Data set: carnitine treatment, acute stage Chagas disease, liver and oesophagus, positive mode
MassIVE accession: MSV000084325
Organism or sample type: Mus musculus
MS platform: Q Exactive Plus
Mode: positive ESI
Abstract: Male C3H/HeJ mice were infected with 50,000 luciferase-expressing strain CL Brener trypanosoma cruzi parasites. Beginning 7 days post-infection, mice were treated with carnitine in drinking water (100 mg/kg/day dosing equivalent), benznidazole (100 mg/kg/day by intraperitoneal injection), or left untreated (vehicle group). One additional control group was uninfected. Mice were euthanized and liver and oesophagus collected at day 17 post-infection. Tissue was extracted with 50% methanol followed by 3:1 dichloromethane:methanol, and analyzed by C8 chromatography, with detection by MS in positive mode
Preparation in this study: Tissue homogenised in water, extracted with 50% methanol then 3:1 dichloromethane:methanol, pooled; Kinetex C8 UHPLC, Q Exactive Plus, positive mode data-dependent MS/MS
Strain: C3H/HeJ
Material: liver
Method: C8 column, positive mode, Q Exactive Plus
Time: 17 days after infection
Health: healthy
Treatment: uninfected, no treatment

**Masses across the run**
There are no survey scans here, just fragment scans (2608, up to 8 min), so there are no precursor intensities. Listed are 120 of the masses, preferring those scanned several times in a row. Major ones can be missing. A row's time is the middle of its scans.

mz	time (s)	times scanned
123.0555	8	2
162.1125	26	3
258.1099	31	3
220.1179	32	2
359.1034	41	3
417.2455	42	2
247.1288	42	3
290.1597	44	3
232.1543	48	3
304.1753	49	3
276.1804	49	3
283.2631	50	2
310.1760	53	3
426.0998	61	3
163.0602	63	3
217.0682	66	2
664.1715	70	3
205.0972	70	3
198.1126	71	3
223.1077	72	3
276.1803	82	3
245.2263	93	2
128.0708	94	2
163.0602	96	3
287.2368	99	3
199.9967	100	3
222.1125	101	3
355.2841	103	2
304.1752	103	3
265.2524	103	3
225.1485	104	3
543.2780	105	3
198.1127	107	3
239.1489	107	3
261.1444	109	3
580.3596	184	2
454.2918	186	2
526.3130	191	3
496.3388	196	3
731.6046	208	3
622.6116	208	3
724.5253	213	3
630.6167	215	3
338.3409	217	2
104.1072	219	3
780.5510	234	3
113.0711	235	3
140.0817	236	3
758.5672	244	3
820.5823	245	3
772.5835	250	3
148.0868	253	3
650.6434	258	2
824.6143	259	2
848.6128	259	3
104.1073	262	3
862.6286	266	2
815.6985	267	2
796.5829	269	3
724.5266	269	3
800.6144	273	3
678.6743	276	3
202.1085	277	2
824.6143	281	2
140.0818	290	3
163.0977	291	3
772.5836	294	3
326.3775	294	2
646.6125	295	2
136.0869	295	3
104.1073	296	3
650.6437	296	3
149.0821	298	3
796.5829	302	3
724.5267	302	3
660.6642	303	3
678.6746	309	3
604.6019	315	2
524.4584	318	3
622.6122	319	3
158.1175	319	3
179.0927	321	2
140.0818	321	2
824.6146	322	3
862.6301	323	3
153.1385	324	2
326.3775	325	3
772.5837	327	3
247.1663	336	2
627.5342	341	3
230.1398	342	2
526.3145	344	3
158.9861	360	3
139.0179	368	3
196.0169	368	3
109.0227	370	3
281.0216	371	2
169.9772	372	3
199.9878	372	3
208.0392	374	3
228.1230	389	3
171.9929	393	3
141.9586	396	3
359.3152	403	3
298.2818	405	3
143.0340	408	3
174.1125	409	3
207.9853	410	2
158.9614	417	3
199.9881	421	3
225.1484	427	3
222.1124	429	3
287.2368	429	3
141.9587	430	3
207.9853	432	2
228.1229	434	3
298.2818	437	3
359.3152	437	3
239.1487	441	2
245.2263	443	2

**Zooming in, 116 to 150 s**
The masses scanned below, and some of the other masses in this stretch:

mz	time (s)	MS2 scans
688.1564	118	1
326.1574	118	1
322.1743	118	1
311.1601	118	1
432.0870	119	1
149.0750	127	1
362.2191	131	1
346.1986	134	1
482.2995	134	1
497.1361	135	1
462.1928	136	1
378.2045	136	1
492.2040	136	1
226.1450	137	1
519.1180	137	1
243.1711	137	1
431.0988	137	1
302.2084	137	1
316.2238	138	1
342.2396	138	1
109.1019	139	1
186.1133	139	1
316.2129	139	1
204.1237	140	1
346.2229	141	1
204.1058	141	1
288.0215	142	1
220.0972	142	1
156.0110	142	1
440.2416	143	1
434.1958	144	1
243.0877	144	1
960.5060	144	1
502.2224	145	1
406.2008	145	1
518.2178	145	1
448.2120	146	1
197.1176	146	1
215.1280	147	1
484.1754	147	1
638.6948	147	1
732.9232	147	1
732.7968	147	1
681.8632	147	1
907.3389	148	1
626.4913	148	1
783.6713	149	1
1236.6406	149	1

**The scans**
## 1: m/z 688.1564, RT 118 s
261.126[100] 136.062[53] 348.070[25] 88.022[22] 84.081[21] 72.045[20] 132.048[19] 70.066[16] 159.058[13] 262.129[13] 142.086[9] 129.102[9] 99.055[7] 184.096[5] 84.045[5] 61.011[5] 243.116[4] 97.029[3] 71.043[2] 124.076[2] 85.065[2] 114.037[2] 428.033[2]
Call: 3'-Dephosphocoenzyme A, CC(C)(COP(=O)(O)OP(=O)(O)OCC1OC(n2cnc3c(N)ncnc32)C(O)C1O)C(O)C(=O)NCCC(=O)NCCS or a close isomer (C21H35N7O13P2S, [M+H]+). Class: Purine nucleotides.
Ranked candidates for C21H35N7O13P2S [M+H]+:
3'-Dephosphocoenzyme A, CC(C)(COP(=O)(O)OP(=O)(O)OCC1OC(n2cnc3c(N)ncnc32)C(O)C1O)C(O)C(=O)NCCC(=O)NCCS (0.47)
not listed (0.53)
Peaks:
61.011 = C2H5S+
70.066 = C4H8N+
72.045 = C3H6NO+
84.045 = C4H6NO+
84.081 = C5H10N+
88.022 = C3H6NS+
99.055 = C4H7N2O+
129.102 = C6H13N2O+
132.048 = C5H10NOS+
159.058 = C6H11N2OS+

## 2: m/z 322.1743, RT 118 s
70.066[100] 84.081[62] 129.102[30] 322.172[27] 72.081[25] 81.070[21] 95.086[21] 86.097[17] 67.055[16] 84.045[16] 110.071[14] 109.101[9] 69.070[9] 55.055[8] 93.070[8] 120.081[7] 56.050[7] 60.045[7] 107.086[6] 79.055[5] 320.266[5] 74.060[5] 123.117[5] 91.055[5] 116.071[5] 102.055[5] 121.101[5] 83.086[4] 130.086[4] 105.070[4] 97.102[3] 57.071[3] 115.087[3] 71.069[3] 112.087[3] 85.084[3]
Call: By mass alone: 123.117 C9H15+, 120.081 C8H10N+, 110.071 C5H8N3+, 109.101 C8H13+, 107.086 C8H11+, 95.086 C7H11+, 93.070 C7H9+, 86.097 C5H12N+, 84.081 C5H10N+, 84.045 C4H6NO+, 81.070 C6H9+, 79.055 C6H7+, 74.060 C3H8NO+, 72.081 C4H10N+, 70.066 C4H8N+, 69.070 C5H9+, 67.055 C5H7+, 60.045 C2H6NO+, 56.050 C3H6N+, 55.055 C4H7+.

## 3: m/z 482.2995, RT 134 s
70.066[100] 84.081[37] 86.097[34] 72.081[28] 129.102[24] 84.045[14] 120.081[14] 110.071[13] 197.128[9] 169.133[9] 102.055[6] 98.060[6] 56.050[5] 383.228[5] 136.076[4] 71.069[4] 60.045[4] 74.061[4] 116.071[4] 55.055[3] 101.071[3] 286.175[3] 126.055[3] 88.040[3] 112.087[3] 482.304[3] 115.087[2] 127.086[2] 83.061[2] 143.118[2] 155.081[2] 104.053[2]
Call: Ion C23H40N5O6+, likely [M+H]+ of C23H39N5O6; structure open. Class: Polypeptides.
Ranked candidates for C23H39N5O6 [M+H]+:
CC(NC(=O)C(NC(=O)C1CCCN1C(=O)C1CCCN1C(=O)C(N)C(C)C)C(C)C)C(=O)O (in silico) (0.17)
not listed (0.83)
Peaks:
56.050 = C3H6N+
60.045 = C2H6NO+
70.066 = C4H8N+
72.081 = C4H10N+
84.045 = C4H6NO+
84.081 = C5H10N+
86.097 = C5H12N+
98.060 = C5H8NO+
102.055 = C4H8NO2+
110.071 = C5H8N3+
120.081 = C8H10N+
129.102 = C6H13N2O+
136.076 = C8H10NO+
169.133 = C9H17N2O+
197.128 = C10H17N2O2+
383.228 = C18H31N4O5+ (C5H9NO lost)

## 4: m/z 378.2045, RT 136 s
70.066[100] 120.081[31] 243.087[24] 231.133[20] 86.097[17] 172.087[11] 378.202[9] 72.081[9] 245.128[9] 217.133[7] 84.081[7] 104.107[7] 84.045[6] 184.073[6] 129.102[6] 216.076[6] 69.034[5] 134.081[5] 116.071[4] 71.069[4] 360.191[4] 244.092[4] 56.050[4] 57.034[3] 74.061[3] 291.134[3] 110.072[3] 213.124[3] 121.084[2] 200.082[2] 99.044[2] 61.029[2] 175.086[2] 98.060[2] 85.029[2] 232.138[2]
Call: Ion C19H28N3O5+, likely [M+H]+ of C19H27N3O5; structure open.
Peaks:
69.034 = C4H5O+
70.066 = C4H8N+
72.081 = C4H10N+
84.045 = C4H6NO+
84.081 = C5H10N+
86.097 = C5H12N+
104.107 = C5H14NO+
116.071 = C5H10NO2+
120.081 = C8H10N+
129.102 = C6H13N2O+
134.081 = C5H12NO3+
172.087 = C10H10N3+
216.076 = C11H10N3O2+ (C8H18O3 lost)
217.133 = C13H17N2O+ (C6H11NO4 lost)
231.133 = C10H19N2O4+ (C9H9NO lost)
378.202 = C19H28N3O5+ (precursor)

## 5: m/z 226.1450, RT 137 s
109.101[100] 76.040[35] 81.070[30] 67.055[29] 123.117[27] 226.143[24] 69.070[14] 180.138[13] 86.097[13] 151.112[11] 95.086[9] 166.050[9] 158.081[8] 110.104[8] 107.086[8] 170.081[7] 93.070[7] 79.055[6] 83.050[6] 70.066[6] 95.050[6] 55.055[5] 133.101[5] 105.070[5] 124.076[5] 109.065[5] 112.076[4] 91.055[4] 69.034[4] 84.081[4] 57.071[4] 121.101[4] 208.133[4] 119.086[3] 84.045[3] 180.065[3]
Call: Composition C12H20NO3+; not identified further. Class: Carboxylic acids and derivatives.
Peaks:
55.055 = C4H7+ (C8H13NO3 lost)
67.055 = C5H7+ (C7H13NO3 lost)
69.034 = C4H5O+ (C8H15NO2 lost)
69.070 = C5H9+ (C7H11NO3 lost)
70.066 = C4H8N+ (C8H12O3 lost)
76.040 = C2H6NO2+ (C10H14O lost)
79.055 = C6H7+ (C6H13NO3 lost)
81.070 = C6H9+ (C6H11NO3 lost)
83.050 = C5H7O+ (C7H13NO2 lost)
84.081 = C5H10N+ (C7H10O3 lost)
86.097 = C5H12N+ (C7H8O3 lost)
91.055 = C7H7+ (C5H13NO3 lost)
93.070 = C7H9+ (C5H11NO3 lost)
95.050 = C6H7O+ (C6H13NO2 lost)
95.086 = C7H11+ (C5H9NO3 lost)
105.070 = C8H9+ (C4H11NO3 lost)
107.086 = C8H11+ (C4H9NO3 lost)
109.065 = C7H9O+ (C5H11NO2 lost)
109.101 = C8H13+ (C4H7NO3 lost)
112.076 = C6H10NO+ (C6H10O2 lost)
123.117 = C9H15+ (C3H5NO3 lost)
124.076 = C7H10NO+ (C5H10O2 lost)
133.101 = C10H13+ (C2H7NO3 lost)
151.112 = C10H15O+ (C2H5NO2 lost)
158.081 = C7H12NO3+ (C5H8 lost)
170.081 = C8H12NO3+ (C4H8 lost)
180.138 = C11H18NO+ (CH2O2 lost)
226.143 = C12H20NO3+ (precursor)

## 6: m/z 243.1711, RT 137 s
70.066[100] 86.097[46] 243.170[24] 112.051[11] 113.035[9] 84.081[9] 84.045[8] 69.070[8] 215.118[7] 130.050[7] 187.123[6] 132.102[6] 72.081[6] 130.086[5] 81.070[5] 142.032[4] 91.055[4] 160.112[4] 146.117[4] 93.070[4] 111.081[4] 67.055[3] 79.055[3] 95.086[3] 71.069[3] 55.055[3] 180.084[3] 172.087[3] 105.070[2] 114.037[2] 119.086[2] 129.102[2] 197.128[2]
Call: Ion C12H23N2O3+, likely [M+H]+ of C12H22N2O3; structure open. Class: Carboxylic acids and derivatives.
Peaks:
69.070 = C5H9+ (C7H14N2O3 lost)
70.066 = C4H8N+ (C8H15NO3 lost)
72.081 = C4H10N+ (C8H13NO3 lost)
81.070 = C6H9+ (C6H14N2O3 lost)
84.045 = C4H6NO+ (C8H17NO2 lost)
84.081 = C5H10N+ (C7H13NO3 lost)
86.097 = C5H12N+ (C7H11NO3 lost)
91.055 = C7H7+
113.035 = C4H5N2O2+ (C8H18O lost)
130.050 = C5H8NO3+ (C7H15N lost)
130.086 = C6H12NO2+ (C6H11NO lost)
132.102 = C6H14NO2+ (C6H9NO lost)
160.112 = C11H14N+
243.170 = C12H23N2O3+ (precursor)

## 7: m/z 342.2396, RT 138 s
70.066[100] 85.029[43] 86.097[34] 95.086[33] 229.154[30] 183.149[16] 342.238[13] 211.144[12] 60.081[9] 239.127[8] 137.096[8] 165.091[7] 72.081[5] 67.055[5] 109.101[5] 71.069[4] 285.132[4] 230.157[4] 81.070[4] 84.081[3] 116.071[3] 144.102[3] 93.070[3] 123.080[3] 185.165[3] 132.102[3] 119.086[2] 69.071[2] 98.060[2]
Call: Ion formula probably C17H32N3O4+.
Peaks:
60.081 = C3H10N+
67.055 = C5H7+
70.066 = C4H8N+
72.081 = C4H10N+
85.029 = C4H5O2+
86.097 = C5H12N+
95.086 = C7H11+
109.101 = C8H13+
137.096 = C9H13O+
165.091 = C10H13O2+ (C7H19N3O2 lost)
183.149 = C10H19N2O+ (C7H13NO3 lost)
211.144 = C11H19N2O2+ (C6H13NO2 lost)
229.154 = C11H21N2O3+ (C6H11NO lost)
342.238 = C17H32N3O4+ (precursor)

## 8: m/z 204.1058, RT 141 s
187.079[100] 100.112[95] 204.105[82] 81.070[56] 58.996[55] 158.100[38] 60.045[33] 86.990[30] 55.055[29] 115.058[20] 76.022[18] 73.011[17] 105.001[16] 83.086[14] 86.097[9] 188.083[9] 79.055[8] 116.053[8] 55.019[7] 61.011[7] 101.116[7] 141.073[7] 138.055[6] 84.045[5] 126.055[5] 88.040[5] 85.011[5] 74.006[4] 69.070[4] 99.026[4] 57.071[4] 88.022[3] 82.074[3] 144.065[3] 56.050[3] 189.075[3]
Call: Ion C9H18NO2S+, likely [M+H]+ of C9H17NO2S; structure open. Class: Carboxylic acids and derivatives.
Ranked candidates for C9H17NO2S [M+H]+:
2-pentyl-1,3-thiazolidine-4-carboxylic acid, CCCCCC1NC(C(=O)O)CS1 (0.27)
2-pentan-2-yl-1,3-thiazolidine-4-carboxylic acid, CCCC(C)C1NC(C(=O)O)CS1 (0.12)
CC(C)CCC1NC(C(=O)O)CS1 (in silico) (0.04)
CCC(C)CC1NC(C(=O)O)CS1 (in silico) (0.03)
not listed (0.54)
Peaks:
55.019 = C3H3O+ (C6H15NOS lost)
55.055 = C4H7+ (C5H11NO2S lost)
58.996 = C2H3S+ (C7H15NO2 lost)
60.045 = C2H6NO+ (C7H12OS lost)
61.011 = C2H5S+ (C7H13NO2 lost)
69.070 = C5H9+ (C4H9NO2S lost)
73.011 = C3H5S+ (C6H13NO2 lost)
74.006 = C2H4NS+ (C7H14O2 lost)
76.022 = C2H6NS+ (C7H12O2 lost)
79.055 = C6H7+
81.070 = C6H9+ (C3H9NO2S lost)
83.086 = C6H11+ (C3H7NO2S lost)
84.045 = C4H6NO+ (C5H12OS lost)
85.011 = C4H5S+ (C5H13NO2 lost)
86.097 = C5H12N+ (C4H6O2S lost)
86.990 = C3H3OS+ (C6H15NO lost)
88.040 = C3H6NO2+ (C6H12S lost)
100.112 = C6H14N+ (C3H4O2S lost)
105.001 = C3H5O2S+ (C6H13N lost)
115.058 = C6H11S+ (C3H7NO2 lost)
116.053 = C5H10NS+ (C4H8O2 lost)
126.055 = C6H8NO2+
141.073 = C8H13S+ (CH5NO2 lost)
158.100 = C8H16NS+ (CH2O2 lost)
187.079 = C9H15O2S+ (NH3 lost)
204.105 = C9H18NO2S+ (precursor)

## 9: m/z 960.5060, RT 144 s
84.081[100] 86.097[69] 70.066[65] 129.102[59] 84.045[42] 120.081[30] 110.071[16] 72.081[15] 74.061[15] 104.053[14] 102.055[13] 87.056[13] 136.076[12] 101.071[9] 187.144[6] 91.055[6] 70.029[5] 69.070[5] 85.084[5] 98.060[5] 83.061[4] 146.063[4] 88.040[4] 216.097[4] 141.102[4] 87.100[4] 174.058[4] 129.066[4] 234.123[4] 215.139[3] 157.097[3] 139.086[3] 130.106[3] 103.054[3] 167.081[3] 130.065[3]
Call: By mass alone: 120.081 C8H10N+, 110.071 C5H8N3+, 102.055 C4H8NO2+, 101.071 C4H9N2O+, 91.055 C7H7+, 87.056 C3H7N2O+, 86.097 C5H12N+, 84.081 C5H10N+, 84.045 C4H6NO+, 74.061 C3H8NO+, 72.081 C4H10N+, 70.066 C4H8N+, 70.029 C3H4NO+.

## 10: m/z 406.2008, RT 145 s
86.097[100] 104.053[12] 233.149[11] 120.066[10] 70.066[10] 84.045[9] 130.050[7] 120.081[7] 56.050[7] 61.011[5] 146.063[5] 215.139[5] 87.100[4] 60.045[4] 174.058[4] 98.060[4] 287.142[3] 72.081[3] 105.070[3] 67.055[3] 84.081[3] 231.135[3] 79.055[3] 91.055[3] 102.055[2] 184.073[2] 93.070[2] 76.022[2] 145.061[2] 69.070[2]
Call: Ion C17H32N3O6S+, likely [M+H]+ of C17H31N3O6S; structure open. Class: Carboxylic acids and derivatives.
Ranked candidates for C17H31N3O6S [M+H]+:
COC(=O)C(CO)NC(=O)C(CC(C)C)NC(=O)C(CCSC)NC(C)=O (in silico) (0.17)
not listed (0.83)
Peaks:
56.050 = C3H6N+
60.045 = C2H6NO+
61.011 = C2H5S+
70.066 = C4H8N+
84.045 = C4H6NO+
86.097 = C5H12N+
104.053 = C4H10NS+
120.066 = C4H10NO3+
120.081 = C8H10N+
130.050 = C5H8NO3+
146.063 = C6H12NOS+
215.139 = C10H19N2O3+ (C7H13NO3S lost)
233.149 = C10H21N2O4+ (C7H11NO2S lost)

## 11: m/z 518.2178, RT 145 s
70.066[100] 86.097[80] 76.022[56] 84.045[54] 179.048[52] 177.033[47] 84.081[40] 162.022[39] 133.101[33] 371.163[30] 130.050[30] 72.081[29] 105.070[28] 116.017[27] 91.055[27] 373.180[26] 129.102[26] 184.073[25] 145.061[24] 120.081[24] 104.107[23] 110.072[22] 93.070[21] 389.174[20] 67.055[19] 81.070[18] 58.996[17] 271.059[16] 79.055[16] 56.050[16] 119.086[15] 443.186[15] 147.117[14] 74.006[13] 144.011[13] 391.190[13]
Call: Composition C22H36N3O9S+; not identified further. Class: Carboxylic acids and derivatives.
Peaks:
56.050 = C3H6N+
58.996 = C2H3S+
67.055 = C5H7+
70.066 = C4H8N+
72.081 = C4H10N+
74.006 = C2H4NS+
76.022 = C2H6NS+
79.055 = C6H7+
81.070 = C6H9+
84.045 = C4H6NO+
84.081 = C5H10N+
86.097 = C5H12N+
91.055 = C7H7+
93.070 = C7H9+
104.107 = C5H14NO+
105.070 = C8H9+
110.072 = C5H8N3+
116.017 = C4H6NOS+
119.086 = C9H11+
120.081 = C8H10N+
129.102 = C6H13N2O+
130.050 = C5H8NO3+
133.101 = C10H13+
144.011 = C5H6NO2S+
145.061 = C5H9N2O3+
147.117 = C11H15+
177.033 = C5H9N2O3S+
179.048 = C5H11N2O3S+
373.180 = C17H29N2O5S+ (C5H7NO4 lost)
389.174 = C17H29N2O6S+ (C5H7NO3 lost)
391.190 = C17H31N2O6S+ (C5H5NO3 lost)
443.186 = C20H31N2O7S+ (C2H5NO2 lost)

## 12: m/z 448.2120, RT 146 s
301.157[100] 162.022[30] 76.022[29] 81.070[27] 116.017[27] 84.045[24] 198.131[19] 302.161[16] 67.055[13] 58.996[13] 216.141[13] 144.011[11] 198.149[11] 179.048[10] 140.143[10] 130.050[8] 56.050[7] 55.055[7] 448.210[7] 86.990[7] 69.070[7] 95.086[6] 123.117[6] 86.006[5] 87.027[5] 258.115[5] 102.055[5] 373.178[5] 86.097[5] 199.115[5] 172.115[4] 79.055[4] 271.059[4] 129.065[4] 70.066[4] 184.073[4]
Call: Ion C19H34N3O7S+, likely [M+H]+ of C19H33N3O7S; structure open. Class: Carboxylic acids and derivatives.
Ranked candidates for C19H33N3O7S [M+H]+:
CCCCCCC(CC=O)SCC(NC(=O)CCC(N)C(=O)O)C(=O)NCC(=O)O (0.42)
CCCCCCCC(C=O)SCC(NC(=O)CCC(N)C(=O)O)C(=O)NCC(=O)O (in silico) (0.04)
not listed (0.54)
Peaks:
55.055 = C4H7+
56.050 = C3H6N+
58.996 = C2H3S+
67.055 = C5H7+
69.070 = C5H9+
76.022 = C2H6NS+
79.055 = C6H7+
81.070 = C6H9+
84.045 = C4H6NO+
86.006 = C3H4NS+
86.097 = C5H12N+
86.990 = C3H3OS+
87.027 = C4H7S+
95.086 = C7H11+
102.055 = C4H8NO2+
116.017 = C4H6NOS+
123.117 = C9H15+
130.050 = C5H8NO3+
140.143 = C9H18N+
144.011 = C5H6NO2S+
162.022 = C5H8NO3S+
172.115 = C9H18NS+
179.048 = C5H11N2O3S+
198.131 = C11H20NS+
198.149 = C11H20NO2+
199.115 = C11H19OS+
216.141 = C11H22NOS+
258.115 = C12H20NO3S+ (C7H14N2O4 lost)
301.157 = C14H25N2O3S+ (C5H9NO4 lost)
448.210 = C19H34N3O7S+ (precursor)

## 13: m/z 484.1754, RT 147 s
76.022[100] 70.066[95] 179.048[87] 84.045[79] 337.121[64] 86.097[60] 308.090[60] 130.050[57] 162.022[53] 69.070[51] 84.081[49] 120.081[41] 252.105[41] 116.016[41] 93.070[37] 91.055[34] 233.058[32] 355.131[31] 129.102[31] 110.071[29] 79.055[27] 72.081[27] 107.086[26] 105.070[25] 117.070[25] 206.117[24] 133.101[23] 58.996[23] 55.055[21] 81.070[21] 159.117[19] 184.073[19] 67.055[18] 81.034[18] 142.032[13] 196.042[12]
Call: By mass alone: 159.117 C12H15+, 133.101 C10H13+, 130.050 C5H8NO3+, 120.081 C8H10N+, 117.070 C9H9+, 110.071 C5H8N3+, 107.086 C8H11+, 105.070 C8H9+, 93.070 C7H9+, 91.055 C7H7+, 86.097 C5H12N+, 84.081 C5H10N+, 84.045 C4H6NO+, 81.070 C6H9+, 81.034 C5H5O+, 79.055 C6H7+, 72.081 C4H10N+, 70.066 C4H8N+, 69.070 C5H9+, 67.055 C5H7+, 55.055 C4H7+.

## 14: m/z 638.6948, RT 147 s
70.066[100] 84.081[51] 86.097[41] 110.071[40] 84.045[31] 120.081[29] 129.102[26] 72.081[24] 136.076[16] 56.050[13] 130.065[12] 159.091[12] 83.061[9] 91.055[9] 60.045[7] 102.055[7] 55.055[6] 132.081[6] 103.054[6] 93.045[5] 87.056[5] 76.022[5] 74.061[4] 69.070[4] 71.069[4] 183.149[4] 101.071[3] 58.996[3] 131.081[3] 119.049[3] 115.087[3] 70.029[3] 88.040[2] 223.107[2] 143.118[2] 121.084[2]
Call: By mass alone: 159.091 C10H11N2+, 132.081 C9H10N+, 130.065 C9H8N+, 120.081 C8H10N+, 110.071 C5H8N3+, 103.054 C8H7+, 102.055 C4H8NO2+, 93.045 C5H5N2+, 91.055 C7H7+, 86.097 C5H12N+, 84.081 C5H10N+, 84.045 C4H6NO+, 83.061 C4H7N2+, 72.081 C4H10N+, 70.066 C4H8N+, 60.045 C2H6NO+, 56.050 C3H6N+, 55.055 C4H7+.

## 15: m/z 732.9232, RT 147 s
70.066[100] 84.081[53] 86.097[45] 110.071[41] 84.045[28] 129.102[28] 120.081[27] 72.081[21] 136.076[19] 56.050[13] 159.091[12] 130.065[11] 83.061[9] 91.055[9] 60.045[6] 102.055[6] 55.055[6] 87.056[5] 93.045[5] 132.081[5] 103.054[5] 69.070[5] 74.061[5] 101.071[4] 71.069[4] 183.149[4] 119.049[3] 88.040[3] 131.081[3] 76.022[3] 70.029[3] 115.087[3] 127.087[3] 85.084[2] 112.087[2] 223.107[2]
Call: By mass alone: 159.091 C10H11N2+, 132.081 C9H10N+, 130.065 C9H8N+, 120.081 C8H10N+, 110.071 C5H8N3+, 103.054 C8H7+, 102.055 C4H8NO2+, 93.045 C5H5N2+, 91.055 C7H7+, 87.056 C3H7N2O+, 86.097 C5H12N+, 84.081 C5H10N+, 84.045 C4H6NO+, 83.061 C4H7N2+, 72.081 C4H10N+, 70.066 C4H8N+, 60.045 C2H6NO+, 56.050 C3H6N+, 55.055 C4H7+.

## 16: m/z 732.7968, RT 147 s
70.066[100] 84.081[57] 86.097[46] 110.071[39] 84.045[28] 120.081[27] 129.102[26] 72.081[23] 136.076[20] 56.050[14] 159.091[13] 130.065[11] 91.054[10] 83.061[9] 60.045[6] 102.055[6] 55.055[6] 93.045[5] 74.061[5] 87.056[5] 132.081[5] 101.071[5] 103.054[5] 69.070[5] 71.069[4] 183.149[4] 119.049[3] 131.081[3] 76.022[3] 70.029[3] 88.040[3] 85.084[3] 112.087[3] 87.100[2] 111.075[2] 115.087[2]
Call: By mass alone: 159.091 C10H11N2+, 132.081 C9H10N+, 130.065 C9H8N+, 120.081 C8H10N+, 110.071 C5H8N3+, 102.055 C4H8NO2+, 101.071 C4H9N2O+, 93.045 C5H5N2+, 91.054 C7H7+, 87.056 C3H7N2O+, 86.097 C5H12N+, 84.081 C5H10N+, 84.045 C4H6NO+, 83.061 C4H7N2+, 74.061 C3H8NO+, 72.081 C4H10N+, 70.066 C4H8N+, 60.045 C2H6NO+, 56.050 C3H6N+, 55.055 C4H7+. Tentative formulas, best first: C50H102NO+, score 0.34.

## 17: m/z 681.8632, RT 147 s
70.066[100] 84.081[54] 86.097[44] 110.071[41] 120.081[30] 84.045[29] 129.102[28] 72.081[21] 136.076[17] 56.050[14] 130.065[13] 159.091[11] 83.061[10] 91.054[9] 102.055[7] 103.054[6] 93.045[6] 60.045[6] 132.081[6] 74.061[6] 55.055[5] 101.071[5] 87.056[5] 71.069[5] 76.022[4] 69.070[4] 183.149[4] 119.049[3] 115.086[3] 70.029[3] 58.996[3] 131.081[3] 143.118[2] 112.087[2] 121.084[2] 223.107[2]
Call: By mass alone: 159.091 C10H11N2+, 132.081 C9H10N+, 130.065 C9H8N+, 120.081 C8H10N+, 110.071 C5H8N3+, 103.054 C8H7+, 102.055 C4H8NO2+, 93.045 C5H5N2+, 91.054 C7H7+, 86.097 C5H12N+, 84.081 C5H10N+, 84.045 C4H6NO+, 83.061 C4H7N2+, 74.061 C3H8NO+, 72.081 C4H10N+, 70.066 C4H8N+, 60.045 C2H6NO+, 56.050 C3H6N+.

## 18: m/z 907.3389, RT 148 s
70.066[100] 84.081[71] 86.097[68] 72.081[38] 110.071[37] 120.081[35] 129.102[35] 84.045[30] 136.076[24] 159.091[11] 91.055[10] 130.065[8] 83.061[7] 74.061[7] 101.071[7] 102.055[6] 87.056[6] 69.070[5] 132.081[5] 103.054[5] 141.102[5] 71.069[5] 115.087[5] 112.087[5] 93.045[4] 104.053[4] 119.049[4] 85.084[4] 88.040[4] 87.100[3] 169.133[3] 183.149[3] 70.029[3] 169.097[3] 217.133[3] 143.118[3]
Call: By mass alone: 159.091 C10H11N2+, 130.065 C9H8N+, 120.081 C8H10N+, 110.071 C5H8N3+, 102.055 C4H8NO2+, 101.071 C4H9N2O+, 91.055 C7H7+, 87.056 C3H7N2O+, 86.097 C5H12N+, 84.081 C5H10N+, 84.045 C4H6NO+, 83.061 C4H7N2+, 74.061 C3H8NO+, 72.081 C4H10N+, 70.066 C4H8N+, 69.070 C5H9+.

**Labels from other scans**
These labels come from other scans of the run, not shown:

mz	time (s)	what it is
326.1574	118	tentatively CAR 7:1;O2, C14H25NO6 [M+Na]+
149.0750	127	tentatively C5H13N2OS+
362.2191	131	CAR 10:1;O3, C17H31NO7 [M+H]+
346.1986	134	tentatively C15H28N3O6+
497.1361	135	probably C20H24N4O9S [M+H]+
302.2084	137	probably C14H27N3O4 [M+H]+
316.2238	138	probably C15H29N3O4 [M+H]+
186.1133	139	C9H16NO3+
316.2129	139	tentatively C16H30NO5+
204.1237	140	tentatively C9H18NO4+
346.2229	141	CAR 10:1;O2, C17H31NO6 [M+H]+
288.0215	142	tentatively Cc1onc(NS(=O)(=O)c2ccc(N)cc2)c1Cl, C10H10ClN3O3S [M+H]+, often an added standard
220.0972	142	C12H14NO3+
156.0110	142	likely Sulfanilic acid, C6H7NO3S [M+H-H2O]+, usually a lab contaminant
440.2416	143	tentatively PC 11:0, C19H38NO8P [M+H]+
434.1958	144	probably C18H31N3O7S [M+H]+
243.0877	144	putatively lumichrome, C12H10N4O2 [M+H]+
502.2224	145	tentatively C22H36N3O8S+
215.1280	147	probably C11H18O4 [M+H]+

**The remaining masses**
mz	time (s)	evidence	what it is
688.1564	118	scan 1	3'-Dephosphocoenzyme A or an isomer, C21H35N7O13P2S [M+H]+
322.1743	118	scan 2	unknown
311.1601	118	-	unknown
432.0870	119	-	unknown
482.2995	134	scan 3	probably C23H39N5O6 [M+H]+
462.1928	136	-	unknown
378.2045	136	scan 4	probably C19H27N3O5 [M+H]+
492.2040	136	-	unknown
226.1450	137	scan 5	C12H20NO3+
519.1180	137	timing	probably [M+Na]+ of the molecule that gives 497.1361 (C20H24N4O9S)
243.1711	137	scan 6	probably C12H22N2O3 [M+H]+
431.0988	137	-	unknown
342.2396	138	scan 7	tentatively C17H32N3O4+
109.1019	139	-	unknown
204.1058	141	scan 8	probably C9H17NO2S [M+H]+
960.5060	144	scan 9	unknown
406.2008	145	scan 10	probably C17H31N3O6S [M+H]+
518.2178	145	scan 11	C22H36N3O9S+
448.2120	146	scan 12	probably C19H33N3O7S [M+H]+
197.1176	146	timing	probably [M+H-H2O]+ of the molecule that gives 215.1280 (C11H18O4)
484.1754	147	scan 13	unknown
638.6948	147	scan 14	unknown
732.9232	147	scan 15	unknown
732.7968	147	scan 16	unknown
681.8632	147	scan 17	unknown
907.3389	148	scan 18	unknown
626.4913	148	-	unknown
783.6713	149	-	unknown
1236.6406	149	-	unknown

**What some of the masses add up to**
- At 135 s, 2 masses probably come from one molecule, C20H24N4O9S: 497.1361 [M+H]+ and 519.1180 [M+Na]+.
- At 147 s, 2 masses probably come from one molecule, C11H18O4: 215.1280 [M+H]+ and 197.1176 [M+H-H2O]+.